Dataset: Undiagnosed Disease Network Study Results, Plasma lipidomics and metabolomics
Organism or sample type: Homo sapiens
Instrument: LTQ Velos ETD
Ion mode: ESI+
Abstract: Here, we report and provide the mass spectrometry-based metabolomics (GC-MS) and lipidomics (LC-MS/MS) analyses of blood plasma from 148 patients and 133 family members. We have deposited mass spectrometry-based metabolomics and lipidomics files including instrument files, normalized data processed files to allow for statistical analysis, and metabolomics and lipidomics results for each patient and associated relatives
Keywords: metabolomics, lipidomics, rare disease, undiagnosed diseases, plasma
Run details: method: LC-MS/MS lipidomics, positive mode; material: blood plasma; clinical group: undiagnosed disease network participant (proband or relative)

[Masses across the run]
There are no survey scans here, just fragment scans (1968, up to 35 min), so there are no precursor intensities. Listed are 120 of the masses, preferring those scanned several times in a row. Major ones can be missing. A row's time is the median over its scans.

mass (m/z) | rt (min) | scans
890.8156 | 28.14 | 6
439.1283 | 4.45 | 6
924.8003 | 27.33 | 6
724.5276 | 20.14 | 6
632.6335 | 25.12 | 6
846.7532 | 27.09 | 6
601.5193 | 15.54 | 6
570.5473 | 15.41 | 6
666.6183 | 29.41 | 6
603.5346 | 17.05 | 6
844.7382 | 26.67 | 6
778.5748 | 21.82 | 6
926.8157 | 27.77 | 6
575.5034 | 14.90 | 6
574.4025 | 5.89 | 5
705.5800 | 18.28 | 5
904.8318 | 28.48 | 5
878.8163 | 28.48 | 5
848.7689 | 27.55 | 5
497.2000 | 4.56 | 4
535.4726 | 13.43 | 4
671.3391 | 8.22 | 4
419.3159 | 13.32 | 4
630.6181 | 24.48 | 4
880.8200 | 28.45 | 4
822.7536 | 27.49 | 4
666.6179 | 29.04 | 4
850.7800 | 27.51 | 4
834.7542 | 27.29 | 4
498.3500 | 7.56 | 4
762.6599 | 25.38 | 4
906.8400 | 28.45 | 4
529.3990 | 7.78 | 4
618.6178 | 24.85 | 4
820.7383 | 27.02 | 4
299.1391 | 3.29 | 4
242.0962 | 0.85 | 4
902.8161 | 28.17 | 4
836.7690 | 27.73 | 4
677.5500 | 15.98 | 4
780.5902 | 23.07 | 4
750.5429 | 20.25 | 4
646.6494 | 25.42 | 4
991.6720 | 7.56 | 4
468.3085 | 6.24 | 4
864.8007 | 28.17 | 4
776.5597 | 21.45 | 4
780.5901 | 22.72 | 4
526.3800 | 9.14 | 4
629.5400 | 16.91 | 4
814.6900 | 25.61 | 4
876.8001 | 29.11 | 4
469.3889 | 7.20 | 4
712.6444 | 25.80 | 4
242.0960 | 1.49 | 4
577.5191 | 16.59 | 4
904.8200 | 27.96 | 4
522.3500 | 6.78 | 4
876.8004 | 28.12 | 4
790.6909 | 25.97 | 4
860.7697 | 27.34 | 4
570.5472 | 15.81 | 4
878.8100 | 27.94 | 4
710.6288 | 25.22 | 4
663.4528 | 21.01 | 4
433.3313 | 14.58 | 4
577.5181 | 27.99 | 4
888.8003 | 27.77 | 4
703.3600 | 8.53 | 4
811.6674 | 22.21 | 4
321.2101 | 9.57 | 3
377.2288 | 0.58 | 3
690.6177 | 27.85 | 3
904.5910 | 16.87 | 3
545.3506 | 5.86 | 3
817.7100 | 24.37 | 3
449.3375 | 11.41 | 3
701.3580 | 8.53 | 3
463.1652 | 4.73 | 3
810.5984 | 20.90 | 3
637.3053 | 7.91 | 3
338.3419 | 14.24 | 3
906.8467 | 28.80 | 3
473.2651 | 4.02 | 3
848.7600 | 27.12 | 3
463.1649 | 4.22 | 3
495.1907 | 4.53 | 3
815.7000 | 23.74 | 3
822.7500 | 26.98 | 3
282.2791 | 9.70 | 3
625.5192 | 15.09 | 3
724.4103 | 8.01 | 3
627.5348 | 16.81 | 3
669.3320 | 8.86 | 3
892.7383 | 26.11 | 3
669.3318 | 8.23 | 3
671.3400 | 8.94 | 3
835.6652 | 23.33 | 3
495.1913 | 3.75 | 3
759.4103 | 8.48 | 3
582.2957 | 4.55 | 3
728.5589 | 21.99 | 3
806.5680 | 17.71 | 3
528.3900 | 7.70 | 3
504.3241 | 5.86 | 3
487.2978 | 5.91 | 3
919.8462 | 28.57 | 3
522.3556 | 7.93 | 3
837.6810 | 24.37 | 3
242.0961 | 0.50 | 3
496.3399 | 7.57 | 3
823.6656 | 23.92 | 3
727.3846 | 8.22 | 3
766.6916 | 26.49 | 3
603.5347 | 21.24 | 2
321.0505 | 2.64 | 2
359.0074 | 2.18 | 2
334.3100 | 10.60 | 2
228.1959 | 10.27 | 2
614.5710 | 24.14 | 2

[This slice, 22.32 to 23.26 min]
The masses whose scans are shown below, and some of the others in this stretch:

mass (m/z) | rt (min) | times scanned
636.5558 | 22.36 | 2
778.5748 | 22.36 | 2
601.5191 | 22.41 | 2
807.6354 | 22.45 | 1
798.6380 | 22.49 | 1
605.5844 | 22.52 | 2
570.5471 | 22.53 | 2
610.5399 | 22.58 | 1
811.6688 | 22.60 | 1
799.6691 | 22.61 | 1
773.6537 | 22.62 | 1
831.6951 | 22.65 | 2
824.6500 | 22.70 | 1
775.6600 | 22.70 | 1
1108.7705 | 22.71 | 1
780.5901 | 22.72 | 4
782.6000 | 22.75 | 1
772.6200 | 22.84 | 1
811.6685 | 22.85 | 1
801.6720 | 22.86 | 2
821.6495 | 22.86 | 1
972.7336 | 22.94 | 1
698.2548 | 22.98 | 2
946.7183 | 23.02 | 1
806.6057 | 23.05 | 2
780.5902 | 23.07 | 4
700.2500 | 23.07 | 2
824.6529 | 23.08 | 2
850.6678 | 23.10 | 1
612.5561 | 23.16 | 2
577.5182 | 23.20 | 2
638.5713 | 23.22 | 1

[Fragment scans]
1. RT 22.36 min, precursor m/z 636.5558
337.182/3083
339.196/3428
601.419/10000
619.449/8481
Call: The ion is C39H74NO5+. This scan alone may not settle the call. Much of the strong signal is not assigned to this ion.

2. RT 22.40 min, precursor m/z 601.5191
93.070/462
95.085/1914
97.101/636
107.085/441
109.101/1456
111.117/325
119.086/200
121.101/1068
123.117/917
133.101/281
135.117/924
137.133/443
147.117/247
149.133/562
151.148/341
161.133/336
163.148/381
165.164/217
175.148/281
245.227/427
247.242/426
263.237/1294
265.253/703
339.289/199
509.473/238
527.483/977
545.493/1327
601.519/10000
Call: Ion formula probably C39H69O4+.

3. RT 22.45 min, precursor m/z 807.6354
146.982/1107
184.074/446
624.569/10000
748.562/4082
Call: Losses from the precursor: C3H9N to 748.562. A weak lead: SM 40:2;O2, C45H89N2O6P, [M+Na]+.

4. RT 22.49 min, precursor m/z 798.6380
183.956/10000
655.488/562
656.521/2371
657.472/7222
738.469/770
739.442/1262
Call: A weak lead: PC 38:1, C46H90NO8P, [M+H-H2O]+. This scan alone may not settle the call.

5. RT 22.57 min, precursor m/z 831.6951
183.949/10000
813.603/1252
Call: Ion formula probably C47H96N2O7P+. This scan alone may not settle the call. Much of the strong signal is not assigned to this ion.

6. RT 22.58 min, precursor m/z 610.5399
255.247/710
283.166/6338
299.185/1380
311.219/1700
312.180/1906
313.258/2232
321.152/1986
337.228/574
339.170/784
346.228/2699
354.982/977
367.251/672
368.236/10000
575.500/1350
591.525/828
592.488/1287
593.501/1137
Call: Ion formula probably C37H72NO5+.

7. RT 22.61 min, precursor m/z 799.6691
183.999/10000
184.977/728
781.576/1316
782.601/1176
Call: The ion is C46H92N2O6P+. This scan alone may not settle the call.

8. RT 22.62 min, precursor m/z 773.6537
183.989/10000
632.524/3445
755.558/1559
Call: Ion formula probably C44H90N2O6P+.

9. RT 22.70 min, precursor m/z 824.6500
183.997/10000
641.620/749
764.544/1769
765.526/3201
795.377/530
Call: Ion formula probably C48H91NO7P+. This scan alone may not settle the call. Much of the strong signal is not assigned to this ion.

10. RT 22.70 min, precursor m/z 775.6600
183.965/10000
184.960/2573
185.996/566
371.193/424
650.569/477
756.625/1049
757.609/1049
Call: Ion formula probably C44H90N2O6P+. What was isolated is the M+2 isotope of that ion.

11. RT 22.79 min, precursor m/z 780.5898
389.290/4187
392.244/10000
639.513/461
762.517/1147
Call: Ion formula probably C45H83NO7P+.

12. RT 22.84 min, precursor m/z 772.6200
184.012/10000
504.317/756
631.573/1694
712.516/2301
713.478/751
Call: Ion formula probably C44H87NO7P+. This scan alone may not settle the call.

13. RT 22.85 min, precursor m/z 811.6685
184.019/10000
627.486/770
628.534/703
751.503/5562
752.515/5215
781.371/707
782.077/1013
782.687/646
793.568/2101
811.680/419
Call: Ion formula probably C47H92N2O6P+. This scan alone may not settle the call. Much of the strong signal is not assigned to this ion.

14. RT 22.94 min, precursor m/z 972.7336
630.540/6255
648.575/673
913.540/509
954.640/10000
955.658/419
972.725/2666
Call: Ion formula probably C54H102NO13+. This scan alone may not settle the call.

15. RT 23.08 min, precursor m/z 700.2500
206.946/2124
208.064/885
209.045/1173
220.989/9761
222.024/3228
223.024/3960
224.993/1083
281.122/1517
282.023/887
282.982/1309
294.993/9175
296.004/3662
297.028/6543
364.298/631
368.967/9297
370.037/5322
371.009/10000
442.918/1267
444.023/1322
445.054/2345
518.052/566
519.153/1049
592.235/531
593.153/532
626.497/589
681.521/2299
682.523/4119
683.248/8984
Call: Reads as siloxane background ion. This scan alone may not settle the call.

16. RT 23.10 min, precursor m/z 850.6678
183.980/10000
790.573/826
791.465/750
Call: Ion C50H93NO7P+, likely [M+H]+ of C50H92NO7P; structure open. This scan alone may not settle the call.

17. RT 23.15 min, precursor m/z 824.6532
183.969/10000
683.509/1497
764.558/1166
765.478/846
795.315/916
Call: Ion formula probably C48H91NO7P+. This scan alone may not settle the call. Much of the strong signal is not assigned to this ion.

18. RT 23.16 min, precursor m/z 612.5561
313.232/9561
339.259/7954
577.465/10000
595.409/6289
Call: The ion is C37H74NO5+. This scan alone may not settle the call. Much of the strong signal is not assigned to this ion.

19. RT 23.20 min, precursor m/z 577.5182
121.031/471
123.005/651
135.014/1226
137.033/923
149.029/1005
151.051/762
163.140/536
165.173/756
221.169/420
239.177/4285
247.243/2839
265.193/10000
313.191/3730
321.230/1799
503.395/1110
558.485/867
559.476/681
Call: The ion is C37H69O4+. This scan alone may not settle the call.

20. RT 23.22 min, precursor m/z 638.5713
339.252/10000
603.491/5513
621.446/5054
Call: Ion formula probably C39H76NO5+. This scan alone may not settle the call. Much of the strong signal is not assigned to this ion.

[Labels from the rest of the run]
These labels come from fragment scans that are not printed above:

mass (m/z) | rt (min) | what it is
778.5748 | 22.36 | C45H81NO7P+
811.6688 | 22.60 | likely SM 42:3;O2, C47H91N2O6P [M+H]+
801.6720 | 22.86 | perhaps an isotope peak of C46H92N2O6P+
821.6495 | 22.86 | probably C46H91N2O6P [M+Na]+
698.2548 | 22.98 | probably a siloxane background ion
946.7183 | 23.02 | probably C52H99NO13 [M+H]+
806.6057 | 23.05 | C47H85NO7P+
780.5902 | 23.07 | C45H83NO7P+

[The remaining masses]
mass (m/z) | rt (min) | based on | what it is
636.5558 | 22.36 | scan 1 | probably C39H74NO5+ (the spectrum may be mixed)
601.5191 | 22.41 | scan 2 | tentatively C39H69O4+
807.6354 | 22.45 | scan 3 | tentatively SM 40:2;O2, C45H89N2O6P [M+Na]+
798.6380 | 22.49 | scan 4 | tentatively PC 38:1, C46H90NO8P [M+H-H2O]+
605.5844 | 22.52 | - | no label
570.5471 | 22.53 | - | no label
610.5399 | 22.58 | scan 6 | tentatively C37H72NO5+
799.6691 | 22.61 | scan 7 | probably C46H92N2O6P+
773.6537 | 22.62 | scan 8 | tentatively C44H90N2O6P+
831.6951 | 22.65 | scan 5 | tentatively C47H96N2O7P+ (the spectrum may be mixed)
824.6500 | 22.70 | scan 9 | tentatively C48H91NO7P+ (the spectrum may be mixed)
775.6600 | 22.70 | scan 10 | perhaps an isotope peak of C44H90N2O6P+
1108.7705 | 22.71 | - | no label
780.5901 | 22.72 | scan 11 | tentatively C45H83NO7P+
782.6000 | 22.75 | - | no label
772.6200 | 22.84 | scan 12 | tentatively C44H87NO7P+
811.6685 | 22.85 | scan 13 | tentatively C47H92N2O6P+ (the spectrum may be mixed)
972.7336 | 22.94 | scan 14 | tentatively C54H102NO13+
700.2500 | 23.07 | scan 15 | probably a siloxane background ion
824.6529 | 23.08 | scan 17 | tentatively C48H91NO7P+ (the spectrum may be mixed)
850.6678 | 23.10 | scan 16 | probably C50H92NO7P [M+H]+
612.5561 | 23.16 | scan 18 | probably C37H74NO5+ (the spectrum may be mixed)
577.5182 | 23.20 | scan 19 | probably C37H69O4+
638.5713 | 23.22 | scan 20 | tentatively C39H76NO5+ (the spectrum may be mixed)